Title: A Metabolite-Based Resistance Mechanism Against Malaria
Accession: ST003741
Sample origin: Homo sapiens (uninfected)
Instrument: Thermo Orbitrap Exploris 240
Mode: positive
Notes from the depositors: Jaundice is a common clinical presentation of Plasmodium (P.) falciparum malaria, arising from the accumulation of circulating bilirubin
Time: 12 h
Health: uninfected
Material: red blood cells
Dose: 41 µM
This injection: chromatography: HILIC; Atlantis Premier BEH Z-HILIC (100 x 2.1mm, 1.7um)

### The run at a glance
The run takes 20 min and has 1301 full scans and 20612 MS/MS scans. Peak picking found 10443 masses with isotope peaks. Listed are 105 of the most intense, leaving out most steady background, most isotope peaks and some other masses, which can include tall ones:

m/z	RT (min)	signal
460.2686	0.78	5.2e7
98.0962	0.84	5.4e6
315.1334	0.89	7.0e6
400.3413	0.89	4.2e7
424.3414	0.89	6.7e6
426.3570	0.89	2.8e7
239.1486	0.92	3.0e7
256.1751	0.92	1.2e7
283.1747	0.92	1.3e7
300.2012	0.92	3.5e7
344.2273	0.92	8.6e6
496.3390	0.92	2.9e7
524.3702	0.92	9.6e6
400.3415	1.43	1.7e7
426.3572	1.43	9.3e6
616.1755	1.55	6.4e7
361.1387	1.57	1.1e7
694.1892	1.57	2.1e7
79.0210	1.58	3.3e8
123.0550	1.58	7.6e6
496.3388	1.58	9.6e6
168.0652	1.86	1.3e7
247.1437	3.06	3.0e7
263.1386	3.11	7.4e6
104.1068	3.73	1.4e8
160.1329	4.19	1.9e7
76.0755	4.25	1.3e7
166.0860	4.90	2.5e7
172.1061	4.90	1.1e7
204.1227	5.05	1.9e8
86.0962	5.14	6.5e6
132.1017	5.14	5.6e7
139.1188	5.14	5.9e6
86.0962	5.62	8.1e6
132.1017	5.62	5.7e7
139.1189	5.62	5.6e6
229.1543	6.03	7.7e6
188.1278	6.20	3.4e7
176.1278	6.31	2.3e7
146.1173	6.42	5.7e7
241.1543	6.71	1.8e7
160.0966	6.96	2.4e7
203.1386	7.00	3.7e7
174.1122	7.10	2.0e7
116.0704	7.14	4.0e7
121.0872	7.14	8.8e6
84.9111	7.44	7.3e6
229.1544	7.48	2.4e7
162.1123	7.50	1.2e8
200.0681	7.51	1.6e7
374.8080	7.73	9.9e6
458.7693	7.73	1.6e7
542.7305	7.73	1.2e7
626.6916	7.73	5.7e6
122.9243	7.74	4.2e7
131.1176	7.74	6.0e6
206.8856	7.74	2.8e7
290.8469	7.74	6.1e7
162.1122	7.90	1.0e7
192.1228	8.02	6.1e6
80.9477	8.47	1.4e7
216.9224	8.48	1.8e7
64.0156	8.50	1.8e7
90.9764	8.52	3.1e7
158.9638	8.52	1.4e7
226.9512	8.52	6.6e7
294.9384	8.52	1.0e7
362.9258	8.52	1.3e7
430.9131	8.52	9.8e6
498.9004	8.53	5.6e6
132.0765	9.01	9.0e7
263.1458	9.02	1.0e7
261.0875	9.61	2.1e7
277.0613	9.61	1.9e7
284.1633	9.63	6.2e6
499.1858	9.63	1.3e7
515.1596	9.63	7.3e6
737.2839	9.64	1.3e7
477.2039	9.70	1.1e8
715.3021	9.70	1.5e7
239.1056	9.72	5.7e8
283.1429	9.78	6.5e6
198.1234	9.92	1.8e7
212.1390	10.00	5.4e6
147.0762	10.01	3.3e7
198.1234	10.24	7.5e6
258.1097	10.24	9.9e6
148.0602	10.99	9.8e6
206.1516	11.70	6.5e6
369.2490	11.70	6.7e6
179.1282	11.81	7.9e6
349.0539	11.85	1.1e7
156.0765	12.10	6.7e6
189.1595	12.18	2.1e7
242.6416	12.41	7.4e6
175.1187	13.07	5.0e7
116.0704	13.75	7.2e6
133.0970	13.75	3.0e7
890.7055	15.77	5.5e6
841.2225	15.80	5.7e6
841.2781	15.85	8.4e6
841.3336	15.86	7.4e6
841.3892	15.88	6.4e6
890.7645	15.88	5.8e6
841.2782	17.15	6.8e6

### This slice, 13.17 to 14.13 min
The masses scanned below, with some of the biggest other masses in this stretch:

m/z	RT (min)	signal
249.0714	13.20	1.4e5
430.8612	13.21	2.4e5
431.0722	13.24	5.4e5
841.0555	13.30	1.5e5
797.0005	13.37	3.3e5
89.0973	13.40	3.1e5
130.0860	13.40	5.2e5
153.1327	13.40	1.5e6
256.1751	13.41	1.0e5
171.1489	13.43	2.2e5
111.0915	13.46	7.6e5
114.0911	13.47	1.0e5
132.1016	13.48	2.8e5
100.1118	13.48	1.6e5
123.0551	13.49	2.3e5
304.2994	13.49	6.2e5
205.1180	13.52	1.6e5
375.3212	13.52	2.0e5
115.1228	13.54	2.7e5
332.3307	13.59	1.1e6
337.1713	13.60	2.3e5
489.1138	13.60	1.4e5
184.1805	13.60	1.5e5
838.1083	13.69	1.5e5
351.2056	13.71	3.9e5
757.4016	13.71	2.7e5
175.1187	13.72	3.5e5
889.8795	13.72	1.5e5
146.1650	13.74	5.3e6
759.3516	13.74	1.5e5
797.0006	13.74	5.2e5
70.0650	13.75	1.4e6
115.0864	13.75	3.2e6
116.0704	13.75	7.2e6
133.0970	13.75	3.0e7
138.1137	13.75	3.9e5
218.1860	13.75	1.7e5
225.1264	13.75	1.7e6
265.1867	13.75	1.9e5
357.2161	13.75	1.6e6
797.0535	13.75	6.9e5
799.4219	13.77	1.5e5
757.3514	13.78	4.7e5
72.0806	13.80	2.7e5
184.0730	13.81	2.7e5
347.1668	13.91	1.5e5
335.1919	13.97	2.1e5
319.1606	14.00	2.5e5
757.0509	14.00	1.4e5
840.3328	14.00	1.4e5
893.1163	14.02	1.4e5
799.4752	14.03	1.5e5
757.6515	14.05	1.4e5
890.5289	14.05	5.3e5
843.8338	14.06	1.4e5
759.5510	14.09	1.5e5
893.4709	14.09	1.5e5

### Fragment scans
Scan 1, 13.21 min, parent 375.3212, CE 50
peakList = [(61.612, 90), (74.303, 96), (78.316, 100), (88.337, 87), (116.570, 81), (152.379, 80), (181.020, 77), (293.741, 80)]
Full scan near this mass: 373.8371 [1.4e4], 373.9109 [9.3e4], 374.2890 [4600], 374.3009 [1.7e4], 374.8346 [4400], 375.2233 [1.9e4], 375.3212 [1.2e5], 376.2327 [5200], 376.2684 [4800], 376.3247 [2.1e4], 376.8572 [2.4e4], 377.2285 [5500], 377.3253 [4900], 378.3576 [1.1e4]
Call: Best ion formula, uncertain: C20H43N2O4+. This scan alone may not settle the call. Some main peaks are unassigned, so the spectrum may be mixed.

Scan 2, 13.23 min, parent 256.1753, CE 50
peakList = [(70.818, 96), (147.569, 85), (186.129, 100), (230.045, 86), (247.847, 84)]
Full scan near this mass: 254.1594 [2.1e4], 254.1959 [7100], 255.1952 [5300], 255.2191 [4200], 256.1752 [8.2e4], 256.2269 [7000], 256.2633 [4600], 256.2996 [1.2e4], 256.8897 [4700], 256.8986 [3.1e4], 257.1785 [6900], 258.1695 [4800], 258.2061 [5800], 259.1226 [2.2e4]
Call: Composition C10H26NO6+; not identified further. Another ion of the same compound would help confirm this. Some main peaks are unassigned, so the spectrum may be mixed.

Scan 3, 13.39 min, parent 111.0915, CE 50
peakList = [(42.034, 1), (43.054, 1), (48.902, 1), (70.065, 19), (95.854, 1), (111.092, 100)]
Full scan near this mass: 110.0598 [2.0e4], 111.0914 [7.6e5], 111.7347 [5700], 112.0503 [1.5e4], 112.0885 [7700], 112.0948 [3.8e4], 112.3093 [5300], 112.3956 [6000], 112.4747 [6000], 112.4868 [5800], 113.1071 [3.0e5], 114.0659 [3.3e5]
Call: Composition C6H11N2+; not identified further. Confidence 0.99.
Peak formulas, by exact mass: 42.034 C2H4N+ (C4H7N lost) | 43.054 C3H7+ (C3H4N2 lost) | 70.065 C4H8N+ (C2H3N lost) | 111.092 C6H11N2+ (precursor)

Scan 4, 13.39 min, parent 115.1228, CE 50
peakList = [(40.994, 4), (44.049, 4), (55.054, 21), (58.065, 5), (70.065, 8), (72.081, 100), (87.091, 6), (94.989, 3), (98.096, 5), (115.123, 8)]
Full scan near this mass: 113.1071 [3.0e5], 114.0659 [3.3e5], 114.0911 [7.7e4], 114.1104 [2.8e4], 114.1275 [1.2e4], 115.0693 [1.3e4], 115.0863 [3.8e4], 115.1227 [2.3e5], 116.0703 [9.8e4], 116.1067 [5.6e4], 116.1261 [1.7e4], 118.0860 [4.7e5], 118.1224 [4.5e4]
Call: C6H15N2+; most likely C6H14N2 as [M+H]+. No structure assigned. Confidence 0.74.
Ranked candidates for C6H14N2 [M+H]+: 2,4,5-trimethylimidazolidine, CC1NC(C)C(C)N1: 0.05 | 2-methyl-1,3-diazepane, CC1NCCCCN1: 0.04 | N'-ethenylbutane-1,4-diamine, C=CNCCCCN: 0.04 | 2-(aziridin-1-yl)-2-methylpropan-1-amine, CC(C)(CN)N1CC1: 0.03 | something else: 0.84
Peak formulas, by exact mass: 44.049 C2H6N+ (C4H9N lost) | 55.054 C4H7+ (C2H8N2 lost) | 58.065 C3H8N+ (C3H7N lost) | 70.065 C4H8N+ (C2H7N lost) | 72.081 C4H10N+ (C2H5N lost) | 87.091 C4H11N2+ (C2H4 lost) | 98.096 C6H12N+ (NH3 lost) | 115.123 C6H15N2+ (precursor)

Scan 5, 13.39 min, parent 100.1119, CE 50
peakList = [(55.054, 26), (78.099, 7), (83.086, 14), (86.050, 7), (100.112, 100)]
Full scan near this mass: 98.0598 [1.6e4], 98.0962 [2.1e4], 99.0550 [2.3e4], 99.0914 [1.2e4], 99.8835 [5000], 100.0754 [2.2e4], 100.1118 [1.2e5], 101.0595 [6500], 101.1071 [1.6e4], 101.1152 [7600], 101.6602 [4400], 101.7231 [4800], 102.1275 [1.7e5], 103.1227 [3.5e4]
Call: Composition C6H14N+; not identified further. Confidence 1.00.
Peak formulas, by exact mass: 55.054 C4H7+ (C2H7N lost) | 83.086 C6H11+ (NH3 lost) | 100.112 C6H14N+ (precursor)

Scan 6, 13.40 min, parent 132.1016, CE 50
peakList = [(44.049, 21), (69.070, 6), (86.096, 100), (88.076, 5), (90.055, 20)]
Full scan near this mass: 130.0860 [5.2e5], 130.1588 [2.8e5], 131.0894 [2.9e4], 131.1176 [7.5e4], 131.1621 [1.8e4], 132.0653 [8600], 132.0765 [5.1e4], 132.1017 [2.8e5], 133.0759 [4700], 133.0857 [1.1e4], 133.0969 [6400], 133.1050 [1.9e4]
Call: C6H14NO2+; most likely C6H13NO2 as [M+H]+. No structure assigned. Confidence 0.84. Class: Carboxylic acids and derivatives.
Ranked candidates for C6H13NO2 [M+H]+: Leucine, CC(C)CC(N)C(=O)O: 0.14 | something else: 0.86
Peak formulas, by exact mass: 44.049 C2H6N+ (C4H8O2 lost) | 69.070 C5H9+ (CH5NO2 lost) | 86.096 C5H12N+ (CH2O2 lost) | 88.076 C4H10NO+ (C2H4O lost) | 90.055 C3H8NO2+ (C3H6 lost)

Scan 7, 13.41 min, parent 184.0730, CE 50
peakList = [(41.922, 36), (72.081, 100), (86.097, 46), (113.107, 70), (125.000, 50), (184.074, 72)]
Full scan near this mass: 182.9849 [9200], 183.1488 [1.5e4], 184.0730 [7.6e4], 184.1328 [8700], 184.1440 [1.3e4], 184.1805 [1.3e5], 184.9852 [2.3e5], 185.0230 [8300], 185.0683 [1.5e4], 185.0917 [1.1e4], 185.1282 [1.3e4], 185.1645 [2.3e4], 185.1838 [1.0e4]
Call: Composition C5H15NO4P+; not identified further. Confidence 1.00. Class: Organic phosphoric acids and derivatives.
Peak formulas, by exact mass: 72.081 C4H10N+ (CH5O4P lost) | 86.097 C5H12N+ (H3PO4 lost) | 125.000 C2H6O4P+ (C3H9N lost) | 184.074 C5H15NO4P+ (precursor)

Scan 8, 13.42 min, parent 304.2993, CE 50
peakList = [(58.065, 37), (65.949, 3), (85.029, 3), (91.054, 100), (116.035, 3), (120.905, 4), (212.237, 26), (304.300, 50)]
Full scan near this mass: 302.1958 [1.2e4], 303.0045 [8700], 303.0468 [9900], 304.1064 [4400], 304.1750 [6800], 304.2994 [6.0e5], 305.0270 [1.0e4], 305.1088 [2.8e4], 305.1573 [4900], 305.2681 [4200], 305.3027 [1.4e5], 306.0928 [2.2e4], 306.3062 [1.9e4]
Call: Composition C21H38N+; not identified further. Confidence 1.00.
Peak formulas, by exact mass: 58.065 C3H8N+ | 91.054 C7H7+ | 212.237 C14H30N+ (C7H8 lost) | 304.300 C21H38N+ (precursor)

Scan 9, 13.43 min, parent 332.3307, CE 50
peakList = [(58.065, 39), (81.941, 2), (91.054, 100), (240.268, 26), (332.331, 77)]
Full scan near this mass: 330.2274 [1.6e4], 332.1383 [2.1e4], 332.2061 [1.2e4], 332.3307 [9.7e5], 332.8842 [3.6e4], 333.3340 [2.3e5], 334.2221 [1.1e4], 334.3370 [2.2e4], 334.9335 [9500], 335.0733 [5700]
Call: Benzyl-dimethyl-tetradecylammonium, CCCCCCCCCCCCCC[N+](C)(C)Cc1ccccc1 or a close isomer (C23H42N, [M]+). Confidence 0.97. Class: Benzene and substituted derivatives.
Peak formulas, by exact mass: 58.065 C3H8N+ | 91.054 C7H7+ | 240.268 C16H34N+ (C7H8 lost) | 332.331 C23H42N+ (precursor)

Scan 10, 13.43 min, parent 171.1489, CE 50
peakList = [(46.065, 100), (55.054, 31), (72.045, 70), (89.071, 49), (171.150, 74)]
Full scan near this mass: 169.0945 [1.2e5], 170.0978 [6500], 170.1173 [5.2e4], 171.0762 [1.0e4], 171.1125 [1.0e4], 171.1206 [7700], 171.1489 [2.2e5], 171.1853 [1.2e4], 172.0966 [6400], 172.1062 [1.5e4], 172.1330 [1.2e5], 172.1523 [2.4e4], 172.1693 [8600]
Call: C9H19N2O+; most likely C9H18N2O as [M+H]+. No structure assigned. Confidence 0.99. Class: Organic carbonic acids and derivatives.
Ranked candidates for C9H18N2O [M+H]+: 3-Cyclohexyl-1,1-dimethylurea, CN(C)C(=O)NC1CCCCC1: 0.31 | something else: 0.69
Peak formulas, by exact mass: 46.065 C2H8N+ (C7H11NO lost) | 55.054 C4H7+ (C5H12N2O lost) | 72.045 C3H6NO+ (C6H13N lost) | 89.071 C3H9N2O+ (C6H10 lost) | 171.150 C9H19N2O+ (precursor)

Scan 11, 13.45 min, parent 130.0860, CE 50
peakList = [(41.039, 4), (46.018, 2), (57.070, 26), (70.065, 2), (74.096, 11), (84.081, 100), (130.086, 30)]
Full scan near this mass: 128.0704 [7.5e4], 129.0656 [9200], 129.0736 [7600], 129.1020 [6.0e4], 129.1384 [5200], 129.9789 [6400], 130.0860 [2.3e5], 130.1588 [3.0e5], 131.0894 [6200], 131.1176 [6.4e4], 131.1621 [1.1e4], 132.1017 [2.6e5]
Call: C6H12NO2+; most likely C6H11NO2 as [M+H]+. No structure assigned. Confidence 1.00.
Peak formulas, by exact mass: 41.039 C3H5+ (C3H7NO2 lost) | 57.070 C4H9+ (C2H3NO2 lost) | 74.096 C4H12N+ (C2O2 lost) | 84.081 C5H10N+ (CH2O2 lost) | 130.086 C6H12NO2+ (precursor)

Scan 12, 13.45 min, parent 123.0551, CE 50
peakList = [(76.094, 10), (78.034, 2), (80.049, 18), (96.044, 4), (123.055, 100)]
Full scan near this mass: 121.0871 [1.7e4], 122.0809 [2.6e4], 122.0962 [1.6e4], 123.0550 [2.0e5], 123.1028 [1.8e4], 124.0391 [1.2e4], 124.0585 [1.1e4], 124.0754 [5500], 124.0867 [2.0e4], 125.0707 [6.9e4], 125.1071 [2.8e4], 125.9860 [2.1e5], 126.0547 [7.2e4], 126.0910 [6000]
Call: C6H7N2O+; most likely C6H6N2O as [M+H]+. No structure assigned. Confidence 0.91.
Ranked candidates for C6H6N2O [M+H]+: Nicotinamide, NC(=O)c1cccnc1: 0.49 | Isonicotinamide, NC(=O)c1ccncc1: 0.13 | something else: 0.38
Peak formulas, by exact mass: 78.034 C5H4N+ (CH3NO lost) | 80.049 C5H6N+ (HNCO lost) | 96.044 C5H6NO+ (HCN lost) | 123.055 C6H7N2O+ (precursor)

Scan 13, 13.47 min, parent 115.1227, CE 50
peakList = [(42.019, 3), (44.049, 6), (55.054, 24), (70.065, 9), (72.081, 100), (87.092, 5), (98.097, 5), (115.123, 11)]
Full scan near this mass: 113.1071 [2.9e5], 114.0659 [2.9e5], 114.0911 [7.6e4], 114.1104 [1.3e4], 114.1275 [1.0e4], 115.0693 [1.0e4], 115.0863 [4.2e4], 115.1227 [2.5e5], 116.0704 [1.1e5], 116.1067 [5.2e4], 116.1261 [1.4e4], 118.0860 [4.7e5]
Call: C6H15N2+; most likely C6H14N2 as [M+H]+. No structure assigned. Confidence 0.74.
Ranked candidates for C6H14N2 [M+H]+: 2,4,5-trimethylimidazolidine, CC1NC(C)C(C)N1: 0.05 | 2-methyl-1,3-diazepane, CC1NCCCCN1: 0.04 | N'-ethenylbutane-1,4-diamine, C=CNCCCCN: 0.04 | 2-(aziridin-1-yl)-2-methylpropan-1-amine, CC(C)(CN)N1CC1: 0.03 | something else: 0.84
Peak formulas, by exact mass: 44.049 C2H6N+ (C4H9N lost) | 55.054 C4H7+ (C2H8N2 lost) | 70.065 C4H8N+ (C2H7N lost) | 72.081 C4H10N+ (C2H5N lost) | 87.092 C4H11N2+ (C2H4 lost) | 98.097 C6H12N+ (NH3 lost) | 115.123 C6H15N2+ (precursor)

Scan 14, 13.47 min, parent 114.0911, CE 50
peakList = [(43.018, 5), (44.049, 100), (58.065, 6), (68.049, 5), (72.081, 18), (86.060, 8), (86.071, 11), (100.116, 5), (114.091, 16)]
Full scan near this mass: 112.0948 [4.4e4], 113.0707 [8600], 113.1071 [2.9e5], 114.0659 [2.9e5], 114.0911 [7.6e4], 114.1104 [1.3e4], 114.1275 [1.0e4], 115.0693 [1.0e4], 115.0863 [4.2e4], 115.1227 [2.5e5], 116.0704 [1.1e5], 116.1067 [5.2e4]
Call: Composition C6H12NO+; not identified further. Confidence 0.97.
Peak formulas, by exact mass: 43.018 C2H3O+ (C4H9N lost) | 44.049 C2H6N+ (C4H6O lost) | 58.065 C3H8N+ (C3H4O lost) | 68.049 C4H6N+ (C2H6O lost) | 72.081 C4H10N+ (C2H2O lost) | 86.060 C4H8NO+ (C2H4 lost) | 114.091 C6H12NO+ (precursor)

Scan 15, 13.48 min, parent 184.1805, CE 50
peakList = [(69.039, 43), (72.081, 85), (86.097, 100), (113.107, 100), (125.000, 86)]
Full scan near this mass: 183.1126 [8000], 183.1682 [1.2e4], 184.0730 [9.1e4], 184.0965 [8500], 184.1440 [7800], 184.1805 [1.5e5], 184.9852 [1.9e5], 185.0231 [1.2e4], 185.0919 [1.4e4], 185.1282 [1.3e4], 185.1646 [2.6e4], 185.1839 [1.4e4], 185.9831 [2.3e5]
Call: Composition C10H22N3+; not identified further. Confidence 0.99.
Peak formulas, by exact mass: 72.081 C4H10N+ (C6H12N2 lost) | 86.097 C5H12N+ (C5H10N2 lost) | 113.107 C6H13N2+ (C4H9N lost)

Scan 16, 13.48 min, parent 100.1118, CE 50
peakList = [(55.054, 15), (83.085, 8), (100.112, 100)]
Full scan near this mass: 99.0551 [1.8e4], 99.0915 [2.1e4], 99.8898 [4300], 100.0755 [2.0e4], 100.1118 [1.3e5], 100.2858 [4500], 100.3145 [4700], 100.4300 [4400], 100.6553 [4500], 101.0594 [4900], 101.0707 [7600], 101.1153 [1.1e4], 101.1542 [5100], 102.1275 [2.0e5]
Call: Composition C6H14N+; not identified further. Confidence 1.00.
Peak formulas, by exact mass: 55.054 C4H7+ (C2H7N lost) | 83.085 C6H11+ (NH3 lost) | 100.112 C6H14N+ (precursor)

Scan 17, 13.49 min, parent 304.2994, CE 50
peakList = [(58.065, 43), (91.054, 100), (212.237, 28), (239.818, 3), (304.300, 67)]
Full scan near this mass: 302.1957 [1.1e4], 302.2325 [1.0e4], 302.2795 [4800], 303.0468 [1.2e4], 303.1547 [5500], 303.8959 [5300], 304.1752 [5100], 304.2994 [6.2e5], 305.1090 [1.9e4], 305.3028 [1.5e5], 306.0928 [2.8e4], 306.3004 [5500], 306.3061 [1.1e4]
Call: Benzododecinium, CCCCCCCCCCCC[N+](C)(C)Cc1ccccc1 or a close isomer (C21H38N, [M]+). Confidence 0.97. Class: Benzene and substituted derivatives.
Peak formulas, by exact mass: 58.065 C3H8N+ | 91.054 C7H7+ | 212.237 C14H30N+ (C7H8 lost) | 304.300 C21H38N+ (precursor)

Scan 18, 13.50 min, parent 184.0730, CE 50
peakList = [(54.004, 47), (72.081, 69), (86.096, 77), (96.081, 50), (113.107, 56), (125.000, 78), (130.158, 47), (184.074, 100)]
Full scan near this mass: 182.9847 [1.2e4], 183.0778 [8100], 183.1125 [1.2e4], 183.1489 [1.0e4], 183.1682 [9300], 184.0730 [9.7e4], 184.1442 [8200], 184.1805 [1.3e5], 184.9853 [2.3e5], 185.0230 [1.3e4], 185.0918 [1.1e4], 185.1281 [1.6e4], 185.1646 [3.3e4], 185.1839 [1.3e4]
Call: Composition C5H15NO4P+; not identified further. Confidence 1.00. Class: Organic phosphoric acids and derivatives.
Peak formulas, by exact mass: 72.081 C4H10N+ (CH5O4P lost) | 86.096 C5H12N+ (H3PO4 lost) | 125.000 C2H6O4P+ (C3H9N lost) | 184.074 C5H15NO4P+ (precursor)

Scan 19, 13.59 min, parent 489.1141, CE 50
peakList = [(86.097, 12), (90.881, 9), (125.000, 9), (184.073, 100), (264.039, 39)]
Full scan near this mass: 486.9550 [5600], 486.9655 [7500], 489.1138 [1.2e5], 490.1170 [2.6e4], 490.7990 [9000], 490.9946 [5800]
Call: Composition C14H27N4O11P2+; not identified further. Confidence 0.96. Class: Pyrimidine nucleotides.
Peak formulas, by exact mass: 86.097 C5H12N+ | 184.073 C5H15NO4P+ | 264.039 C5H16NO7P2+

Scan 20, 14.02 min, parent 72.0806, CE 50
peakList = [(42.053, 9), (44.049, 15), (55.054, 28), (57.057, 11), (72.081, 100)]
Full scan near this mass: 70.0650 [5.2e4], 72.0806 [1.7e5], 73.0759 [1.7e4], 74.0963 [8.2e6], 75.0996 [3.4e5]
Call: C4H10N+; most likely C4H9N as [M+H]+. No structure assigned. Confidence 0.84.
Ranked candidates for C4H9N [M+H]+: Pyrrolidine, C1CCNC1: 0.19 | butan-2-imine, CCC(C)=N: 0.06 | 2,3-dimethylaziridine, CC1NC1C: 0.05 | butan-1-imine, CCCC=N: 0.04 | something else: 0.66
Peak formulas, by exact mass: 44.049 C2H6N+ (C2H4 lost) | 55.054 C4H7+ (NH3 lost) | 72.081 C4H10N+ (precursor)

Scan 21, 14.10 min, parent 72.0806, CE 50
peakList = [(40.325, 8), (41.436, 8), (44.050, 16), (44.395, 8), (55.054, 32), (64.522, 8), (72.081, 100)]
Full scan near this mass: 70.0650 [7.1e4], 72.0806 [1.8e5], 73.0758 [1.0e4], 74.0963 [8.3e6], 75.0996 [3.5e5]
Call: C4H10N+; most likely C4H9N as [M+H]+. No structure assigned. Confidence 0.88.
Ranked candidates for C4H9N [M+H]+: Pyrrolidine, C1CCNC1: 0.18 | butan-1-imine, CCCC=N: 0.03 | something else: 0.79
Peak formulas, by exact mass: 44.050 C2H6N+ (C2H4 lost) | 55.054 C4H7+ (NH3 lost) | 72.081 C4H10N+ (precursor)

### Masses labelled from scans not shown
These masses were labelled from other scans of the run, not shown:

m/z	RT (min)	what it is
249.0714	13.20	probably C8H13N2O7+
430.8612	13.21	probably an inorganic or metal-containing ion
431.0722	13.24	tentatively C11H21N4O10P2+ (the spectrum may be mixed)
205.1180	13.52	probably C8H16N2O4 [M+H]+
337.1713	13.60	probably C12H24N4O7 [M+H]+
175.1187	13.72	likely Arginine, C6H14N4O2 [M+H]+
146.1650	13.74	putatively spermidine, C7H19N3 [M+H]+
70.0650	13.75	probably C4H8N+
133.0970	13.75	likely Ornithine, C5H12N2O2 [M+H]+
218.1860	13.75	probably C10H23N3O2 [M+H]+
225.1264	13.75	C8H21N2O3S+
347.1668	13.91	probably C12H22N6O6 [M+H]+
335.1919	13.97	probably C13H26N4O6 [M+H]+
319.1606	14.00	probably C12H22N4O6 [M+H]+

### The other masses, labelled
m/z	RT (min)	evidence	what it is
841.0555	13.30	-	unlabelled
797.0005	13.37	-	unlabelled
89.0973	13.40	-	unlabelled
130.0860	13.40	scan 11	probably C6H11NO2 [M+H]+
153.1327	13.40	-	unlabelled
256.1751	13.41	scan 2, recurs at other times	probably C10H26NO6+ (the spectrum may be mixed) (perhaps background, or a peak's tail)
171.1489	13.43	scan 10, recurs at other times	probably C9H18N2O [M+H]+ (perhaps background, or a peak's tail)
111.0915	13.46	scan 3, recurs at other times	C6H11N2+ (perhaps background, or a peak's tail)
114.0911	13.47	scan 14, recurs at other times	C6H12NO+ (perhaps background, or a peak's tail)
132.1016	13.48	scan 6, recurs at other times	probably C6H13NO2 [M+H]+ (perhaps background, or a peak's tail)
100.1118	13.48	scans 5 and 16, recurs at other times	C6H14N+ (perhaps background, or a peak's tail)
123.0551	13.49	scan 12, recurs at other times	probably C6H6N2O [M+H]+ (perhaps background, or a peak's tail)
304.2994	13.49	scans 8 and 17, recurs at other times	Benzododecinium or an isomer, C21H38N [M]+, usually a lab contaminant (perhaps background, or a peak's tail)
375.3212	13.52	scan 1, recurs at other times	tentatively C20H43N2O4+ (the spectrum may be mixed) (perhaps background, or a peak's tail)
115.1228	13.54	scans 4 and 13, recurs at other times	probably C6H14N2 [M+H]+ (perhaps background, or a peak's tail)
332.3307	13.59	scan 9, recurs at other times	Benzyl-dimethyl-tetradecylammonium or an isomer, C23H42N [M]+, usually a lab contaminant (perhaps background, or a peak's tail)
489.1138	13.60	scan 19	C14H27N4O11P2+
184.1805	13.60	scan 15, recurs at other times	C10H22N3+ (perhaps background, or a peak's tail)
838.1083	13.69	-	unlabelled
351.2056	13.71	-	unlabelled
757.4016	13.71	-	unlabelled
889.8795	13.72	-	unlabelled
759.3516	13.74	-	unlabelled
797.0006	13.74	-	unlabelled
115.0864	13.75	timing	probably [M+H-H2O]+ of the molecule that gives 133.0970 (likely Ornithine)
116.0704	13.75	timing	probably [M+H-NH3]+ of the molecule that gives 133.0970 (likely Ornithine)
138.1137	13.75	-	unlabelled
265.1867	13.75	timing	probably [2M+H]+ of the molecule that gives 133.0970 (likely Ornithine)
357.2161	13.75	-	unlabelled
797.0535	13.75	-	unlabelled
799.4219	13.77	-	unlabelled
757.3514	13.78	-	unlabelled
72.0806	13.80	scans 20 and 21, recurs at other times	probably C4H9N [M+H]+ (perhaps background, or a peak's tail)
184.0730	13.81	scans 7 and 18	C5H15NO4P+
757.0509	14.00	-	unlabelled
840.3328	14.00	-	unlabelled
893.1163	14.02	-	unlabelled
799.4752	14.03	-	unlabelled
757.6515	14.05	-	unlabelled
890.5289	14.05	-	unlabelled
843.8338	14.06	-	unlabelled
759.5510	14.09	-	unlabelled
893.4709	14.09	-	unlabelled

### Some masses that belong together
- At 13.75 min, 4 masses probably come from one molecule, likely Ornithine (C5H12N2O2): 133.0970 [M+H]+, 115.0864 [M+H-H2O]+, 265.1867 [2M+H]+ and 116.0704 [M+H-NH3]+.